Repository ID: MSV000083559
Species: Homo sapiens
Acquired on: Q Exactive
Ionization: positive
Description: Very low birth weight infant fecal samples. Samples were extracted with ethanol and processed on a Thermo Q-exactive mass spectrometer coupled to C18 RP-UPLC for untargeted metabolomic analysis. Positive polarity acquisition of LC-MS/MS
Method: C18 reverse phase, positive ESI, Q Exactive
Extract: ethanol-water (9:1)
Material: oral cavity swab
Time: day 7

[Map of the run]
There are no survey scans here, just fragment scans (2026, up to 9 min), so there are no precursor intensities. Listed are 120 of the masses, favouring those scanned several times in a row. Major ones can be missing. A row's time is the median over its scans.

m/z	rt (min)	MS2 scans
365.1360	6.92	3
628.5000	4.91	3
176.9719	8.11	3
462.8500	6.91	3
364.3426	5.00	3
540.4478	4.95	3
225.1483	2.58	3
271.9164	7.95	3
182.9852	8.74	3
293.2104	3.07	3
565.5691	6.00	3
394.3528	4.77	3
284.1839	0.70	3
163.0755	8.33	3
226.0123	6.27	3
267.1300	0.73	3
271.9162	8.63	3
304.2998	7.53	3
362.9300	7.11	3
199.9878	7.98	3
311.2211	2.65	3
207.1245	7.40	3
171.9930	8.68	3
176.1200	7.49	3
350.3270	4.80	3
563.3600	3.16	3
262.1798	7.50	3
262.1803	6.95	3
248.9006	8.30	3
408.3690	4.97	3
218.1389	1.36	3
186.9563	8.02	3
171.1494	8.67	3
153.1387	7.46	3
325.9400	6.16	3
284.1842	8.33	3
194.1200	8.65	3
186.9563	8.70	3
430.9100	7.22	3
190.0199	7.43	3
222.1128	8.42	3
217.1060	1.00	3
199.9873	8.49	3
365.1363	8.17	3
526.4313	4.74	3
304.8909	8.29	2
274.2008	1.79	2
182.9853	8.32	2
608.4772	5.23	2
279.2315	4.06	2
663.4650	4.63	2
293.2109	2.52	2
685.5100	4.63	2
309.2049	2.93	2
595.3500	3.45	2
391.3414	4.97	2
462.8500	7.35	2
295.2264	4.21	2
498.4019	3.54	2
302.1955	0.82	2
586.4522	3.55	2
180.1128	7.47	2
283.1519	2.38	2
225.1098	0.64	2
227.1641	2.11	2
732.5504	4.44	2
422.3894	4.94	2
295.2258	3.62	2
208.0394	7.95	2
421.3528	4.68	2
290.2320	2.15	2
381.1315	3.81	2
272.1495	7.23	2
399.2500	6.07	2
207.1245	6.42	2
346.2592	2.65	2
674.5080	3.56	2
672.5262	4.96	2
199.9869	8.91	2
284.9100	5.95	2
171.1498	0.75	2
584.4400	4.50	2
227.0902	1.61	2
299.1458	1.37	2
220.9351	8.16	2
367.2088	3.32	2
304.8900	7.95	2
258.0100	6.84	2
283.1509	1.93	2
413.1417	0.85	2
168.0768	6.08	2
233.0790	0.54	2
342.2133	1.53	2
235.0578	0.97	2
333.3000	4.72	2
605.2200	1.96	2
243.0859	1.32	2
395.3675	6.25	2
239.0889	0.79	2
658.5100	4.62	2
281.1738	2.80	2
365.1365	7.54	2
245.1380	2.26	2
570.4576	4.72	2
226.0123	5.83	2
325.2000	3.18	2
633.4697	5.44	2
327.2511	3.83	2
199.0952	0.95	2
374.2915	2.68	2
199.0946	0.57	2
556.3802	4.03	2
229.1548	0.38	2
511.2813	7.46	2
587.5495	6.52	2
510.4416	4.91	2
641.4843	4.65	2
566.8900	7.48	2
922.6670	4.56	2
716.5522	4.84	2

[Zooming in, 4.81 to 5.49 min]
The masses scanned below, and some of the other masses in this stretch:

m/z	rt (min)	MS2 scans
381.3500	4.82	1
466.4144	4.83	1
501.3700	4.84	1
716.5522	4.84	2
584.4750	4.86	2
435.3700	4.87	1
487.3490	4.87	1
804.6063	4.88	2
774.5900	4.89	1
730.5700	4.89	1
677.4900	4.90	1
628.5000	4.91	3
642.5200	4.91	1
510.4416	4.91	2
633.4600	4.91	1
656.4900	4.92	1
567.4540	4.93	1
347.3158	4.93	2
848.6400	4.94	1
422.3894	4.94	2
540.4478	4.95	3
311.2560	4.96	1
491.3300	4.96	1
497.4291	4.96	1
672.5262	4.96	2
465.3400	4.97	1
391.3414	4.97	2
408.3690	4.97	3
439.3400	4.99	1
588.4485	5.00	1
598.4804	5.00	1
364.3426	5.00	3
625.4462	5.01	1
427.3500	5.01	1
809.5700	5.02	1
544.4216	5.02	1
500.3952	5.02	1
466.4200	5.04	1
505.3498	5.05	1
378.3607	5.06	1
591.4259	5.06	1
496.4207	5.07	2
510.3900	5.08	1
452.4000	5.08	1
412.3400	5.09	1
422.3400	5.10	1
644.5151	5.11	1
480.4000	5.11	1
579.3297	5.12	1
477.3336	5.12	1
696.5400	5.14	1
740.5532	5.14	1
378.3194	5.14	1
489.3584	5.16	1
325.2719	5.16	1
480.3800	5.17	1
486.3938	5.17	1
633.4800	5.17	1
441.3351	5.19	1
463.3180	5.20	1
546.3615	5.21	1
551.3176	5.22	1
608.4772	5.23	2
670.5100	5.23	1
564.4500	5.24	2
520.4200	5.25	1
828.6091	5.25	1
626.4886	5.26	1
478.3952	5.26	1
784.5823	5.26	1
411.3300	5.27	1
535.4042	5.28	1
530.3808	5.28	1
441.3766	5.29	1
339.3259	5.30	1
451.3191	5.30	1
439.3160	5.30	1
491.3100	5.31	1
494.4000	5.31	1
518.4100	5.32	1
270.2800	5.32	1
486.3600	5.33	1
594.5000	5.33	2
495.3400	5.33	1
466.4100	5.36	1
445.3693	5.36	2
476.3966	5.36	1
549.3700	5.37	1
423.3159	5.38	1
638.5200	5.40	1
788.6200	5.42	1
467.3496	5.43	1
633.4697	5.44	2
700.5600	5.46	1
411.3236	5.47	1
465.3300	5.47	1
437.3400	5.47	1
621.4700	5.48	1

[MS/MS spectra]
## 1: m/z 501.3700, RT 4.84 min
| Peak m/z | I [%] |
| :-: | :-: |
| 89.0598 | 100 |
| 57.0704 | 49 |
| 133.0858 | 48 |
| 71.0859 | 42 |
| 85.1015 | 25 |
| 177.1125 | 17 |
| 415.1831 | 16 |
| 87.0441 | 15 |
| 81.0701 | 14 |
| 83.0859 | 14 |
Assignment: By mass alone: 89.0598 C4H9O2+, 87.0441 C4H7O2+, 85.1015 C6H13+, 83.0859 C6H11+, 81.0701 C6H9+, 71.0859 C5H11+, 57.0704 C4H9+. Often a marker: 89.0598 (polyethylene glycol unit); isomers are possible. Formula: undetermined. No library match.

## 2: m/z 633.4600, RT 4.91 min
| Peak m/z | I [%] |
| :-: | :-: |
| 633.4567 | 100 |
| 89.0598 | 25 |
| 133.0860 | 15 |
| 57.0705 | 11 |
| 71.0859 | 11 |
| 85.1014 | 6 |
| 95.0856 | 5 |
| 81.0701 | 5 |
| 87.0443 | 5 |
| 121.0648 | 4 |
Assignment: Best ion formula, uncertain: C34H65O10+. Another ion of the same compound would help confirm this.
Annotated peaks:
  m/z 57.0705 C4H9+
  m/z 71.0859 C5H11+
  m/z 81.0701 C6H9+
  m/z 85.1014 C6H13+
  m/z 87.0443 C4H7O2+
  m/z 95.0856 C7H11+
  m/z 121.0648 C8H9O+
  m/z 633.4567 precursor

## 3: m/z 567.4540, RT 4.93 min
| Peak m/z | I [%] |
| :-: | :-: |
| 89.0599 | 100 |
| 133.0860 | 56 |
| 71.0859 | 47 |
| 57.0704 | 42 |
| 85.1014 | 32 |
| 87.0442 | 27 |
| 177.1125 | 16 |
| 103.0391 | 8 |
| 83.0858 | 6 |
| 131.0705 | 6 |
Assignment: Best ion formula, uncertain: C29H63N2O8+. Another ion of the same compound would help confirm this.
Annotated peaks:
  m/z 57.0704 C4H9+
  m/z 71.0859 C5H11+
  m/z 83.0858 C6H11+
  m/z 85.1014 C6H13+
  m/z 87.0442 C4H7O2+
  m/z 103.0391 C4H7O3+
  m/z 131.0705 C6H11O3+

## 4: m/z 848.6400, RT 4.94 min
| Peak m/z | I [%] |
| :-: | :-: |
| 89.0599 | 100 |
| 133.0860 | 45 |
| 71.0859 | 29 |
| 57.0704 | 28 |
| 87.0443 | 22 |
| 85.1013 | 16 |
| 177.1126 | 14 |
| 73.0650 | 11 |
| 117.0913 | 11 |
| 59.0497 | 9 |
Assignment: By mass alone: 89.0599 C4H9O2+, 87.0443 C4H7O2+, 85.1013 C6H13+, 71.0859 C5H11+, 59.0497 C3H7O+, 57.0704 C4H9+. Often a marker: 89.0599 (polyethylene glycol unit); isomers are possible. Formula: undetermined. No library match.

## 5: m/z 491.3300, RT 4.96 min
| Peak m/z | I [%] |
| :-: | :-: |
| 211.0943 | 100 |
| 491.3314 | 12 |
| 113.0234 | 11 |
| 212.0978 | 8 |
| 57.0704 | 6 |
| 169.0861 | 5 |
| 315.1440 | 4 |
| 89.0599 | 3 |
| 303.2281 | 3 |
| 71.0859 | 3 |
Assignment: By mass alone: 113.0234 C5H5O3+, 57.0704 C4H9+. Formula: undetermined. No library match.

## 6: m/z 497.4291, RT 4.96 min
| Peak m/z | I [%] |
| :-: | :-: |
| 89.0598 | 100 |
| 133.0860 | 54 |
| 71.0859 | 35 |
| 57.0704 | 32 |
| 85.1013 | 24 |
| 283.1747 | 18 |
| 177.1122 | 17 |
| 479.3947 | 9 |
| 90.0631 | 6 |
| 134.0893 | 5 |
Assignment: By mass alone: 89.0598 C4H9O2+, 85.1013 C6H13+, 71.0859 C5H11+, 57.0704 C4H9+. Often a marker: 89.0598 (polyethylene glycol unit); isomers are possible. Formula: undetermined. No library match.

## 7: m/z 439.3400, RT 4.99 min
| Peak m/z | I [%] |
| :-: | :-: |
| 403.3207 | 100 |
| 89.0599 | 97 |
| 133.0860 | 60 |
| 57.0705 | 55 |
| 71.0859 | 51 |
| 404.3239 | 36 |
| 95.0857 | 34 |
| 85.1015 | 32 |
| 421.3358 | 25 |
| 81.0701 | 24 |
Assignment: Losses from the precursor: 2 H2O to 403.3207. By mass alone: 95.0857 C7H11+, 89.0599 C4H9O2+, 85.1015 C6H13+, 81.0701 C6H9+, 71.0859 C5H11+, 57.0705 C4H9+. Often a marker: 89.0599 (polyethylene glycol unit); isomers are possible. Formula: undetermined. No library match.

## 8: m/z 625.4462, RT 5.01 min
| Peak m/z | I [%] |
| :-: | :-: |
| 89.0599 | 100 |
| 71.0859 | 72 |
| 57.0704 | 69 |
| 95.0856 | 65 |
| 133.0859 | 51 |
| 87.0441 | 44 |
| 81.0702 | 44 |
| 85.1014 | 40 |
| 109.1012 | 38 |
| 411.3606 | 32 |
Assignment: By mass alone: 109.1012 C8H13+, 95.0856 C7H11+, 89.0599 C4H9O2+, 87.0441 C4H7O2+, 85.1014 C6H13+, 81.0702 C6H9+, 71.0859 C5H11+, 57.0704 C4H9+. Often a marker: 89.0599 (polyethylene glycol unit); isomers are possible. Formula: undetermined. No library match.

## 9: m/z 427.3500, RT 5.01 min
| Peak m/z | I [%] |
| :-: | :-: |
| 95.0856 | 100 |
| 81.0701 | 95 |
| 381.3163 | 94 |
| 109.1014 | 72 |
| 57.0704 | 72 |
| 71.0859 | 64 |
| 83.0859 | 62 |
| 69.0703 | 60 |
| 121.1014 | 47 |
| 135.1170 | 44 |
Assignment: By mass alone: 135.1170 C10H15+, 121.1014 C9H13+, 109.1014 C8H13+, 95.0856 C7H11+, 83.0859 C6H11+, 81.0701 C6H9+, 71.0859 C5H11+, 69.0703 C5H9+, 57.0704 C4H9+. Formula: undetermined. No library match.

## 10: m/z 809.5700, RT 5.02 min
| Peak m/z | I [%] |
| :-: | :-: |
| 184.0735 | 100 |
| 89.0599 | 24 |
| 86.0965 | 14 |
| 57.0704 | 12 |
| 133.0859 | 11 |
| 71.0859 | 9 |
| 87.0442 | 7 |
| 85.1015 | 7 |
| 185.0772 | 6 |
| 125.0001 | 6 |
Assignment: By mass alone: 89.0599 C4H9O2+, 87.0442 C4H7O2+, 86.0965 C5H12N+, 85.1015 C6H13+, 71.0859 C5H11+, 57.0704 C4H9+. Often a marker: 89.0599 (polyethylene glycol unit); isomers are possible. Formula: undetermined. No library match.

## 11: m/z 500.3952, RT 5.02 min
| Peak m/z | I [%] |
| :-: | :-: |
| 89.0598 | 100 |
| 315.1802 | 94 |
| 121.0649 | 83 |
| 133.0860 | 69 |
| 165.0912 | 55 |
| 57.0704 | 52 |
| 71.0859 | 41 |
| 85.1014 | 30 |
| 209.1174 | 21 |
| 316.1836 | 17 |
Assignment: [M+NH4]+ of C28H50O6; a weak lead is CCCCCCCCCCCCc1ccc(OCCOCCOCCOCCOCCO)cc1 or something close to it. Class: Benzene and substituted derivatives.
Annotated peaks:
  m/z 57.0704 C4H9+
  m/z 71.0859 C5H11+
  m/z 85.1014 C6H13+
  m/z 121.0649 C8H9O+
  m/z 165.0912 C10H13O2+
  m/z 209.1174 C12H17O3+
  m/z 315.1802 C16H27O6+
Possible structures for C28H50O6 [M+NH4]+ (probability):
  CCCCCCCCCCCCc1ccc(OCCOCCOCCOCCOCCO)cc1, p=17%
  CCCCCCCCCC(C)(C)c1ccc(OCCOCCOCCOCCOCCO)cc1 (in silico), p=5%
  other, p=78%

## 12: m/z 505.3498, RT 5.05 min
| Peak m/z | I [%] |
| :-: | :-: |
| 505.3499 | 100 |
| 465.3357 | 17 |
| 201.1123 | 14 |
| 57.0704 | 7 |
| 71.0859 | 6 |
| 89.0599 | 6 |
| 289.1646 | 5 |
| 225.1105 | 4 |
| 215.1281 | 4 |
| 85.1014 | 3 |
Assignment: Elutes with scan 11, and together they fit one molecule, C28H50O6, as [M+NH4]+ there and [M+Na]+ here. That would make the ion C28H50NaO6+.
Annotated peaks:
  m/z 57.0704 C4H9+
  m/z 71.0859 C5H11+
  m/z 85.1014 C6H13+
  m/z 201.1123 C10H17O4+
  m/z 215.1281 C11H19O4+
  m/z 225.1105 C10H18NaO4+
  m/z 289.1646 C14H25O6+
  m/z 505.3499 precursor

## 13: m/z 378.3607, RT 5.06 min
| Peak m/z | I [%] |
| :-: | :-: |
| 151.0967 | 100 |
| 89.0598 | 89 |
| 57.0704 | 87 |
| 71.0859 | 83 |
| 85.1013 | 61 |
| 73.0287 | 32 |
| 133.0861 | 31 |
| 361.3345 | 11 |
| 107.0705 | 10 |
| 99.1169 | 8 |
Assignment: Losses from the precursor: NH3 to 361.3345. By mass alone: 107.0705 C4H11O3+, 99.1169 C7H15+, 89.0598 C4H9O2+, 85.1013 C6H13+, 73.0287 C3H5O2+, 71.0859 C5H11+, 57.0704 C4H9+. Often a marker: 89.0598 (polyethylene glycol unit); isomers are possible. Formula: undetermined. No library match.

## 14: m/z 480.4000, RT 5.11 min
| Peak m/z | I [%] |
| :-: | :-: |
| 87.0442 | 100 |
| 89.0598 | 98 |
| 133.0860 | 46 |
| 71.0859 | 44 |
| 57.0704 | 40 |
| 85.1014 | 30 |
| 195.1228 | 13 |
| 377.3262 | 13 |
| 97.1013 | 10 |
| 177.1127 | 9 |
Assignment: Best ion formula, uncertain: C26H55O7+. What was isolated is the M+1 isotope of that ion.

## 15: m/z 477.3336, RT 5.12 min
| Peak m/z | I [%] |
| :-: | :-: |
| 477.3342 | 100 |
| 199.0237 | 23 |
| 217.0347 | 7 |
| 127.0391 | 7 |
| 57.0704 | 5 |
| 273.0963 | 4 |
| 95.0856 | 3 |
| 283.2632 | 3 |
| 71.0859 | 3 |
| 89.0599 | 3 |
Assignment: By mass alone: 95.0856 C7H11+, 89.0599 C4H9O2+, 71.0859 C5H11+, 57.0704 C4H9+. Formula: undetermined. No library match.

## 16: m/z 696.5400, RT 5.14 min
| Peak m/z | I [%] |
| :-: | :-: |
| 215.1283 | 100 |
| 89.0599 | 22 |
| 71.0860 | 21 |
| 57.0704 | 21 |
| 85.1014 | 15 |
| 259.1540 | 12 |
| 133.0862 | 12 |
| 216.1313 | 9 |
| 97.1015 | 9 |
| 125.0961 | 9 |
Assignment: Tentative formulas, best first: C40H74NO8+, score 0.65. Top candidate: [M+H]+ of C40H73NO8. Under C40H74NO8+: peaks explained: 259.1540 C13H23O5+, 215.1283 C11H19O4+, 125.0961 C8H13O+, 97.1015 C7H13+, 85.1014 C6H13+, 71.0860 C5H11+, 57.0704 C4H9+. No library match.

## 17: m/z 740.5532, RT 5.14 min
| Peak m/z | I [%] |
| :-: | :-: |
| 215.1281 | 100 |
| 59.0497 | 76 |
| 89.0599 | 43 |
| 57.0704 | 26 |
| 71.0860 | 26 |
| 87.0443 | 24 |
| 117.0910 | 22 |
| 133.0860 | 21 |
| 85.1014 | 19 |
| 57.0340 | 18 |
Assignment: By mass alone: 89.0599 C4H9O2+, 87.0443 C4H7O2+, 85.1014 C6H13+, 71.0860 C5H11+, 59.0497 C3H7O+, 57.0704 C4H9+, 57.0340 C3H5O+. Often a marker: 89.0599 (polyethylene glycol unit); isomers are possible. Tentative formulas, best first: C38H78NO12+, score 0.42. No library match.

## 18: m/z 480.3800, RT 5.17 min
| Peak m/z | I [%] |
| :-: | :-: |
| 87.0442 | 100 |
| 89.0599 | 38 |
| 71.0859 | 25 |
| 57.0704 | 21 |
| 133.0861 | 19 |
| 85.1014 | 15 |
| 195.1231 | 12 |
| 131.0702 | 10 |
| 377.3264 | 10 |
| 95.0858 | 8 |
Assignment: By mass alone: 95.0858 C7H11+, 89.0599 C4H9O2+, 87.0442 C4H7O2+, 85.1014 C6H13+, 71.0859 C5H11+, 57.0704 C4H9+. Often a marker: 89.0599 (polyethylene glycol unit); isomers are possible. Formula: undetermined. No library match.

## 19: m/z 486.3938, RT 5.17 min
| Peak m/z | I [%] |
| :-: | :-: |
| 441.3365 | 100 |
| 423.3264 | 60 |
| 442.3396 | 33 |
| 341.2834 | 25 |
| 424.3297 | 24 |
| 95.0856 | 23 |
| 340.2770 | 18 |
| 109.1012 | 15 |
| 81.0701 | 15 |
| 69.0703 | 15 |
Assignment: Losses from the precursor: C2H7N to 441.3365. By mass alone: 109.1012 C8H13+, 95.0856 C7H11+, 81.0701 C6H9+, 69.0703 C5H9+. Formula: undetermined. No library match.

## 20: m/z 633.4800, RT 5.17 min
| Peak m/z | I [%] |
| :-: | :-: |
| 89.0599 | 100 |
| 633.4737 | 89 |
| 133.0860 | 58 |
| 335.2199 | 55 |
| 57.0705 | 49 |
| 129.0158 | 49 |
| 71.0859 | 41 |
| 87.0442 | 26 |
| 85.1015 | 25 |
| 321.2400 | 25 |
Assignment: Best ion formula, uncertain: C34H66NO9+. What was isolated is the M+1 isotope of that ion.

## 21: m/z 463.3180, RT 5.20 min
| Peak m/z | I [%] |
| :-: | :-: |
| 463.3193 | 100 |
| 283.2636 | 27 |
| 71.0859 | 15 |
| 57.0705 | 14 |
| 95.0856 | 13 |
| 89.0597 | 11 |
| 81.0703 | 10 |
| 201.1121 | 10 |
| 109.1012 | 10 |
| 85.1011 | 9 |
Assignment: Ion C29H44NaO3+, likely [M+Na]+ of C29H44O3; structure open. Another ion of the same compound would help confirm this.
Annotated peaks:
  m/z 57.0705 C4H9+
  m/z 71.0859 C5H11+
  m/z 81.0703 C6H9+
  m/z 85.1011 C6H13+
  m/z 95.0856 C7H11+
  m/z 109.1012 C8H13+
  m/z 283.2636 C18H35O2+
  m/z 463.3193 precursor

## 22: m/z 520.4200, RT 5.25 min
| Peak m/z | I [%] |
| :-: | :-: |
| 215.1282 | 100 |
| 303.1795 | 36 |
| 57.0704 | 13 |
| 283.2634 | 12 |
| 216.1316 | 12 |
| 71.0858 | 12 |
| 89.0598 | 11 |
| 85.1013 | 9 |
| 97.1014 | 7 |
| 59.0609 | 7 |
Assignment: Best ion formula, uncertain: C28H58NO7+.
Annotated peaks:
  m/z 57.0704 C4H9+
  m/z 71.0858 C5H11+
  m/z 85.1013 C6H13+
  m/z 97.1014 C7H13+
  m/z 215.1282 C11H19O4+
  m/z 283.2634 C18H35O2+

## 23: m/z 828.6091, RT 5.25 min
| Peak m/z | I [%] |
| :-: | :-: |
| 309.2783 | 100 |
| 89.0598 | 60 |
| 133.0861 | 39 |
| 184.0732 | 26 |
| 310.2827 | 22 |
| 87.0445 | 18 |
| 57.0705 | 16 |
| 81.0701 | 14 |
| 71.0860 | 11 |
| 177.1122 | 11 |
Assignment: [M+NH4]+ of C42H82O14; a weak lead is CCCCCCCCC=CCCCCCCCC(=O)OCCOCCOCCOCCOCCOCCOCCOCCOCCOCCOCCOCCO or something close to it.
Annotated peaks:
  m/z 57.0705 C4H9+
  m/z 71.0860 C5H11+
  m/z 81.0701 C6H9+
  m/z 87.0445 C4H7O2+
  m/z 89.0598 C4H9O2+
  m/z 133.0861 C6H13O3+
  m/z 177.1122 C8H17O4+
  m/z 309.2783 C20H37O2+

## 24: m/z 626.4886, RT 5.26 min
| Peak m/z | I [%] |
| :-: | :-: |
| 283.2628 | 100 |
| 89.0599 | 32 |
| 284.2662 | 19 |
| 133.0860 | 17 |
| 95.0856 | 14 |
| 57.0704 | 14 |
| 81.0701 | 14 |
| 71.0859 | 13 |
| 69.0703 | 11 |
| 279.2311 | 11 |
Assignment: By mass alone: 95.0856 C7H11+, 89.0599 C4H9O2+, 81.0701 C6H9+, 71.0859 C5H11+, 69.0703 C5H9+, 57.0704 C4H9+. Often a marker: 89.0599 (polyethylene glycol unit); isomers are possible. Formula: undetermined. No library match.

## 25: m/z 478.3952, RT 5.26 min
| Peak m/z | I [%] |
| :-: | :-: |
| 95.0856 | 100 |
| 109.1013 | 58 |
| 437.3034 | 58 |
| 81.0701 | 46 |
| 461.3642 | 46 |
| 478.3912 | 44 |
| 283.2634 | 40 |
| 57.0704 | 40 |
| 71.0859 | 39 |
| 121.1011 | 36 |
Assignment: By mass alone: 121.1011 C9H13+, 109.1013 C8H13+, 95.0856 C7H11+, 81.0701 C6H9+, 71.0859 C5H11+, 57.0704 C4H9+. Formula: undetermined. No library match.

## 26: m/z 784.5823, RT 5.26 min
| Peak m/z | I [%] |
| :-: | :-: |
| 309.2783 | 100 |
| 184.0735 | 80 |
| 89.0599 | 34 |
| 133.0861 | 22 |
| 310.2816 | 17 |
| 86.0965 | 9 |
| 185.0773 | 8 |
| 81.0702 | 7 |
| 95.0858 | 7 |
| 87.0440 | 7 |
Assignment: Ion formula C42H84NNaO8P+; adduct and structure open. Class: Glycerophospholipids. This scan alone may not settle the call.
Annotated peaks:
  m/z 81.0702 C6H9+
  m/z 86.0965 C5H12N+
  m/z 87.0440 C4H7O2+
  m/z 95.0858 C7H11+

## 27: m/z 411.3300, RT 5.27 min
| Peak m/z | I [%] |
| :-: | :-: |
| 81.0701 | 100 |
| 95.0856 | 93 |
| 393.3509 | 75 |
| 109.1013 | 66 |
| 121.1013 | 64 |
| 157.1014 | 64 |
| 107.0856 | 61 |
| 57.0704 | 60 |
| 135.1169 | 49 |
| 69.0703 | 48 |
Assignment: By mass alone: 157.1014 C12H13+, 135.1169 C10H15+, 121.1013 C9H13+, 109.1013 C8H13+, 107.0856 C8H11+, 95.0856 C7H11+, 81.0701 C6H9+, 69.0703 C5H9+, 57.0704 C4H9+. Formula: undetermined. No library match.

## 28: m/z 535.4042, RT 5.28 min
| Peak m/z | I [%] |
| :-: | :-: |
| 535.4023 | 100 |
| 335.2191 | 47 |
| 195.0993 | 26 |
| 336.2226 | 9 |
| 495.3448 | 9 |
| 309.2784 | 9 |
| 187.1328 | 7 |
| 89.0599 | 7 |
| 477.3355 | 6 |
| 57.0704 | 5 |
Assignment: By mass alone: 89.0599 C4H9O2+, 57.0704 C4H9+. Formula: undetermined. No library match.

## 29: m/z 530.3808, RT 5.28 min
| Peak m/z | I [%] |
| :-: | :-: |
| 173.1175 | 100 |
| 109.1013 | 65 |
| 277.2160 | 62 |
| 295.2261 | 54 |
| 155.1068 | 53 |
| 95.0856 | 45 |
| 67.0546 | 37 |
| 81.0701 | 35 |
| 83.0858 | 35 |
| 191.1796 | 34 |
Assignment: Ion C32H52NO5+, likely [M+NH4]+ of C32H48O5; structure open. This scan alone may not settle the call.
Annotated peaks:
  m/z 67.0546 C5H7+
  m/z 81.0701 C6H9+
  m/z 83.0858 C6H11+
  m/z 95.0856 C7H11+
  m/z 109.1013 C8H13+
  m/z 155.1068 C9H15O2+
  m/z 173.1175 C9H17O3+
  m/z 191.1796 C14H23+
  m/z 277.2160 C18H29O2+
  m/z 295.2261 C18H31O3+

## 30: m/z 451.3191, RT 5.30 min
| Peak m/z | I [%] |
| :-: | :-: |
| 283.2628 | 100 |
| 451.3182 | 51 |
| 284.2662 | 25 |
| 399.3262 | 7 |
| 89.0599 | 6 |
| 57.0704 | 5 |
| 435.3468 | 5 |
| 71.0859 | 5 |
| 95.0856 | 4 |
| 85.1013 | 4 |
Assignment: Tentative formulas, best first: C30H43O3+, score 0.61. Under C30H43O3+: peaks explained: 283.2628 C18H35O2+, 71.0859 C5H11+, 57.0704 C4H9+. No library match.

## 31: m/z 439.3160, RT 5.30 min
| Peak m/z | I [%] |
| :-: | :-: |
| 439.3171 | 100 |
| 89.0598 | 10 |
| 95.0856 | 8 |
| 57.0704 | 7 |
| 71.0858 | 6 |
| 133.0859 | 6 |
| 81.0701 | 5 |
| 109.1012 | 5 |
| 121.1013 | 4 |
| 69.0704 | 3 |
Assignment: By mass alone: 121.1013 C9H13+, 109.1012 C8H13+, 95.0856 C7H11+, 89.0598 C4H9O2+, 81.0701 C6H9+, 71.0858 C5H11+, 69.0704 C5H9+, 57.0704 C4H9+. Often a marker: 89.0598 (polyethylene glycol unit); isomers are possible. Tentative formulas, best first: C24H43N2O5+, score 0.49. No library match.

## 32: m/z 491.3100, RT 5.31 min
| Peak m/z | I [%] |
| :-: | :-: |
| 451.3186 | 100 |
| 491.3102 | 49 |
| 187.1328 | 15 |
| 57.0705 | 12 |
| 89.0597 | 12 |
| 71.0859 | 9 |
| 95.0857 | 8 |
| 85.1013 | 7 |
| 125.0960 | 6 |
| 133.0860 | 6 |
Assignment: Ion C30H44NaO4+, likely [M+Na]+ of C30H44O4; structure open. Another ion of the same compound would help confirm this.
Annotated peaks:
  m/z 57.0705 C4H9+
  m/z 71.0859 C5H11+
  m/z 85.1013 C6H13+
  m/z 95.0857 C7H11+
  m/z 125.0960 C8H13O+
  m/z 187.1328 C10H19O3+
  m/z 491.3102 precursor

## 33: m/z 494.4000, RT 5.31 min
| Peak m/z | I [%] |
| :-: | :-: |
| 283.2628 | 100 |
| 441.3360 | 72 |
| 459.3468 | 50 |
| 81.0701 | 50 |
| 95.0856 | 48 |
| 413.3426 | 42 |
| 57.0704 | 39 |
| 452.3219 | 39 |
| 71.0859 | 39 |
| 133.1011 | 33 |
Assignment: By mass alone: 133.1011 C10H13+, 95.0856 C7H11+, 81.0701 C6H9+, 71.0859 C5H11+, 57.0704 C4H9+. Formula: undetermined. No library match.

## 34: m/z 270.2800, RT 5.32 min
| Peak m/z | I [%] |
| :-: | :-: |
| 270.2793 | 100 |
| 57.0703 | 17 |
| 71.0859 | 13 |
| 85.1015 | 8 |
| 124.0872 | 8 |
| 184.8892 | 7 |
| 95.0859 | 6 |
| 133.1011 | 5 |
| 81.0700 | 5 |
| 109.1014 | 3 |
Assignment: Ion C17H36NO+, likely [M+H]+ of C17H35NO; structure open.
Annotated peaks:
  m/z 57.0703 C4H9+
  m/z 71.0859 C5H11+
  m/z 81.0700 C6H9+
  m/z 85.1015 C6H13+
  m/z 95.0859 C7H11+
  m/z 109.1014 C8H13+
  m/z 270.2793 precursor

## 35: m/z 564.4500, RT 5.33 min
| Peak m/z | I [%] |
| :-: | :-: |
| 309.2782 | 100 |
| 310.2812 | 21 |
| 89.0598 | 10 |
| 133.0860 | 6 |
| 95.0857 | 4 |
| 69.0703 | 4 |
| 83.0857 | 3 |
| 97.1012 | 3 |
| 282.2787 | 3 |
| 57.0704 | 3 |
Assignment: [M+NH4]+ of C30H58O8; a weak lead is CCCCCCCCC=CCCCCCCCC(=O)OCCOCCOCCOCCOCCOCCO or something close to it. Class: Fatty Acyls.
Annotated peaks:
  m/z 309.2782 C20H37O2+

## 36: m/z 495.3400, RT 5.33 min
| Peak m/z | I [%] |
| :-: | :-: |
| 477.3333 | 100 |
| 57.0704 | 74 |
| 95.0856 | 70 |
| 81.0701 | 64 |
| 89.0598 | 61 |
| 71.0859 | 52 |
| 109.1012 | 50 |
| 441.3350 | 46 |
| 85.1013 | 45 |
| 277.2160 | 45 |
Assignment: By mass alone: 109.1012 C8H13+, 95.0856 C7H11+, 89.0598 C4H9O2+, 85.1013 C6H13+, 81.0701 C6H9+, 71.0859 C5H11+, 57.0704 C4H9+. Often a marker: 89.0598 (polyethylene glycol unit); isomers are possible. Tentative formulas, best first: C27H47N2O6+, score 0.41. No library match.

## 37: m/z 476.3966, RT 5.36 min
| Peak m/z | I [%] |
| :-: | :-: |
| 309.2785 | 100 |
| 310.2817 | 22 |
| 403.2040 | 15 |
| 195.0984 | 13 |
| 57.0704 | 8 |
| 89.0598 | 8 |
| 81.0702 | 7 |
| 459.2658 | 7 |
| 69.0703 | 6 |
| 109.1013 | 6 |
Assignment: Ion formula C26H54NO6+; adduct and structure open. Much of the strong signal is not assigned to this ion.

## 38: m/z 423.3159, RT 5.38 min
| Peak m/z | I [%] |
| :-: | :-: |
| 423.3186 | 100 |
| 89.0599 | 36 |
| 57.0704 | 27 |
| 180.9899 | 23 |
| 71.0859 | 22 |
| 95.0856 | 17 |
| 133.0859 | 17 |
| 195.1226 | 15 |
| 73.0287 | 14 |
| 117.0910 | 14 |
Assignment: By mass alone: 95.0856 C7H11+, 89.0599 C4H9O2+, 73.0287 C3H5O2+, 71.0859 C5H11+, 57.0704 C4H9+. Often a marker: 89.0599 (polyethylene glycol unit); isomers are possible. Formula: undetermined. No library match.

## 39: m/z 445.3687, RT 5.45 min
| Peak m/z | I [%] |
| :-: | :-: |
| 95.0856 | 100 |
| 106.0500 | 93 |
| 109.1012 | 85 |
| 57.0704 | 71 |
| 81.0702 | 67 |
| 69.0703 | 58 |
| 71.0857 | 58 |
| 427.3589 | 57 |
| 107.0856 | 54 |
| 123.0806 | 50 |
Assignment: Losses from the precursor: H2O to 427.3589. By mass alone: 109.1012 C8H13+, 107.0856 C8H11+, 106.0500 C3H8NO3+, 95.0856 C7H11+, 81.0702 C6H9+, 71.0857 C5H11+, 69.0703 C5H9+, 57.0704 C4H9+. Formula: undetermined. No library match.

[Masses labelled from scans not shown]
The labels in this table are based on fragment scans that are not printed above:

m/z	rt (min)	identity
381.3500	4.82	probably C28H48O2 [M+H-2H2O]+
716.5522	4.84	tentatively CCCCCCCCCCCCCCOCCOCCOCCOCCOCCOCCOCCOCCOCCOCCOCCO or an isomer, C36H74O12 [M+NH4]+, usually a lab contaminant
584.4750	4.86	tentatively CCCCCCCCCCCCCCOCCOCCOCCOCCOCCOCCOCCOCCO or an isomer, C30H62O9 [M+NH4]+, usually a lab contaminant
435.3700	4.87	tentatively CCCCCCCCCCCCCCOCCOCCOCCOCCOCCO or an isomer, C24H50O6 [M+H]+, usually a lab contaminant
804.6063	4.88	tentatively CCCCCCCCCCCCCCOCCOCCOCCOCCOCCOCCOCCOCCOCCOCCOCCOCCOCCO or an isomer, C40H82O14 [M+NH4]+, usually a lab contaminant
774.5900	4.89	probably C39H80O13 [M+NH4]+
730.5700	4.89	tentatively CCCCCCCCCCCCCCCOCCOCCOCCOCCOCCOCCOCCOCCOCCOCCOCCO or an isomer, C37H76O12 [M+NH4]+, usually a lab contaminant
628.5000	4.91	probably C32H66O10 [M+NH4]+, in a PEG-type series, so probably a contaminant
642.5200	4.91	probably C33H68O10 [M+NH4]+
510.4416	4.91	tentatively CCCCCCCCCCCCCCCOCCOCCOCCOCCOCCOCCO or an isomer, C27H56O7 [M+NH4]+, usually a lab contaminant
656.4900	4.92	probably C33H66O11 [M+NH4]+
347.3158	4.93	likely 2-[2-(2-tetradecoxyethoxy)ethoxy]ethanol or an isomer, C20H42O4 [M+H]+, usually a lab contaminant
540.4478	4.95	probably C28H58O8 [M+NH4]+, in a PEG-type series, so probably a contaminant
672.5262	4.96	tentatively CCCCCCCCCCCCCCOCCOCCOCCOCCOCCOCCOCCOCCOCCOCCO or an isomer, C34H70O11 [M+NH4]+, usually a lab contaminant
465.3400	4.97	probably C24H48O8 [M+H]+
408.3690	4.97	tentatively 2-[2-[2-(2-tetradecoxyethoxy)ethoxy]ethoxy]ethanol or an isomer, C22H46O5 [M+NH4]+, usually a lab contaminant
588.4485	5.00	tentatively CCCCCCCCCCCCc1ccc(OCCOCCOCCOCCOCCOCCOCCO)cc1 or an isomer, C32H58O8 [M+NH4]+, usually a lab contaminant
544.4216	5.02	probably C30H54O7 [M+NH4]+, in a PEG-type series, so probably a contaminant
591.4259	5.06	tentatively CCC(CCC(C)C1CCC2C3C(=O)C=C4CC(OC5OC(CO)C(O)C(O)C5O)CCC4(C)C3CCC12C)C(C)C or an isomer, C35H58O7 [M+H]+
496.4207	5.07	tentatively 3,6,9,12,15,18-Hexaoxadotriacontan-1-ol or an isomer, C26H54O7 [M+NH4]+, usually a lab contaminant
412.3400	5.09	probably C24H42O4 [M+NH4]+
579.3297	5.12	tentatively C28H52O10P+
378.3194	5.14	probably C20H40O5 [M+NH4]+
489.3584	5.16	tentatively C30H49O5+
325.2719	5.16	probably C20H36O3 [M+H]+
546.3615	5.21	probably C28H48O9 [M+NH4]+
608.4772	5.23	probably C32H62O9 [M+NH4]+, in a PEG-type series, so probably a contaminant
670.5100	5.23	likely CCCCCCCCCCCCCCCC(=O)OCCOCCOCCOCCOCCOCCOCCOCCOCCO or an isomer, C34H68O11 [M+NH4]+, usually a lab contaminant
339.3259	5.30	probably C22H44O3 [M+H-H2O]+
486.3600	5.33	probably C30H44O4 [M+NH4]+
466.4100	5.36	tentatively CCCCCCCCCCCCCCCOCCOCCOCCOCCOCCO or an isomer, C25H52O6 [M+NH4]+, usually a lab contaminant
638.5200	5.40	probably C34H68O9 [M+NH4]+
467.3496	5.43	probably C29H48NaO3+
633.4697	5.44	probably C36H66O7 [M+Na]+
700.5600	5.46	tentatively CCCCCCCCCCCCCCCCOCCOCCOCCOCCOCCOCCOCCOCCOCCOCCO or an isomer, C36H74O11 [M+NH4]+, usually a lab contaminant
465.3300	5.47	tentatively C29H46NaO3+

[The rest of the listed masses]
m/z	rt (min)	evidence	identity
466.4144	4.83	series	probably an ethoxylated polymer, one of a series with steps of C2H4O
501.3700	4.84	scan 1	not assigned
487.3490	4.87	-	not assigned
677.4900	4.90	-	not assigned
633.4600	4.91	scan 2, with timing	tentatively C34H65O10+, though it may just be [M+Na]+ of the molecule that gives 628.5000 (C32H66O10)
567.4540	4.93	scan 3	tentatively C29H63N2O8+
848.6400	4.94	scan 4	not assigned
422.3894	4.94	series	probably an ethoxylated polymer, one of a series with steps of C2H4O
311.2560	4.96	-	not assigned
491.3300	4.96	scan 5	not assigned
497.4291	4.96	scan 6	not assigned
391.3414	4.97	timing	probably [M+H]+ of the molecule that gives 408.3690 (C22H46O5), usually a lab contaminant
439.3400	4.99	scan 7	not assigned
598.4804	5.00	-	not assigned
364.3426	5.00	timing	probably [M+NH4]+ of the molecule that gives 347.3158 (likely 2-[2-(2-tetradecoxyethoxy)ethoxy]ethanol or an isomer), usually a lab contaminant
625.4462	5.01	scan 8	not assigned
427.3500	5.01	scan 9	not assigned
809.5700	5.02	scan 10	not assigned
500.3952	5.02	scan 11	tentatively CCCCCCCCCCCCc1ccc(OCCOCCOCCOCCOCCO)cc1 or an isomer, C28H50O6 [M+NH4]+, usually a lab contaminant
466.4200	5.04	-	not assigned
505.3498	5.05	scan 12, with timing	probably [M+Na]+ of the molecule that gives 500.3952 (tentatively CCCCCCCCCCCCc1ccc(OCCOCCOCCOCCOCCO)cc1 or an isomer), usually a lab contaminant
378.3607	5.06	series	probably an ethoxylated polymer, one of a series with steps of C2H4O
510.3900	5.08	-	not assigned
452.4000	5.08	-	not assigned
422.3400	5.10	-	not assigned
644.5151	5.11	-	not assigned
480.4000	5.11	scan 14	perhaps an isotope peak of C26H55O7+
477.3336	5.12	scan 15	not assigned
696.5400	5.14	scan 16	not assigned
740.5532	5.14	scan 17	not assigned
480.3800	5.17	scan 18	not assigned
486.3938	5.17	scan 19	not assigned
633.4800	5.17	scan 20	perhaps an isotope peak of C34H66NO9+
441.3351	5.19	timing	probably [M+H]+ of the molecule that gives 463.3180 (C29H44O3)
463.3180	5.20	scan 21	probably C29H44O3 [M+Na]+
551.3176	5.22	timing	probably [M+Na]+ of the molecule that gives 546.3615 (C28H48O9)
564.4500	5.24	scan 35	tentatively CCCCCCCCC=CCCCCCCCC(=O)OCCOCCOCCOCCOCCOCCO or an isomer, C30H58O8 [M+NH4]+, usually a lab contaminant
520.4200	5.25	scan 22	tentatively C28H58NO7+, in a PEG-type series, so probably a contaminant
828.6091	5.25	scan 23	tentatively CCCCCCCCC=CCCCCCCCC(=O)OCCOCCOCCOCCOCCOCCOCCOCCOCCOCCOCCOCCO or an isomer, C42H82O14 [M+NH4]+, usually a lab contaminant
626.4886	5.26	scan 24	not assigned
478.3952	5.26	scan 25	not assigned
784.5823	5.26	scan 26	probably C42H84NNaO8P+
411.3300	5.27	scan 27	not assigned
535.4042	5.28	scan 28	not assigned
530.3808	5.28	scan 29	probably C32H48O5 [M+NH4]+
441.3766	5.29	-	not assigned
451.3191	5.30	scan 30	not assigned
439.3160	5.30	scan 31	not assigned
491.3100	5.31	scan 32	probably C30H44O4 [M+Na]+
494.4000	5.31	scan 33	not assigned
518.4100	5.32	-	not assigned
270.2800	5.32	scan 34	probably C17H35NO [M+H]+
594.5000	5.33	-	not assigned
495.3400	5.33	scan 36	not assigned
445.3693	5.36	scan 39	not assigned
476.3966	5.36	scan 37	probably C26H54NO6+ (the spectrum may be mixed), in a PEG-type series, so probably a contaminant
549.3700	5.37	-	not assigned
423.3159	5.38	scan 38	not assigned
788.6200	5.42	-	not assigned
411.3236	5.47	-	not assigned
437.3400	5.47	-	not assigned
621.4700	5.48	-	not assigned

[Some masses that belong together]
- At 4.93 min, 2 masses probably come from one molecule, likely 2-[2-(2-tetradecoxyethoxy)ethoxy]ethanol or an isomer (C20H42O4), usually a lab contaminant: 347.3158 [M+H]+ and 364.3426 [M+NH4]+.
- At 4.97 min, 2 masses probably come from one molecule, tentatively 2-[2-[2-(2-tetradecoxyethoxy)ethoxy]ethoxy]ethanol or an isomer (C22H46O5), usually a lab contaminant: 408.3690 [M+NH4]+ and 391.3414 [M+H]+.
- At 5.02 min, 2 masses probably come from one molecule, tentatively CCCCCCCCCCCCc1ccc(OCCOCCOCCOCCOCCO)cc1 or an isomer (C28H50O6), usually a lab contaminant: 500.3952 [M+NH4]+ and 505.3498 [M+Na]+.
- At 5.20 min, 2 masses probably come from one molecule, C29H44O3: 463.3180 [M+Na]+ and 441.3351 [M+H]+.
- At 5.21 min, 2 masses probably come from one molecule, C28H48O9: 546.3615 [M+NH4]+ and 551.3176 [M+Na]+.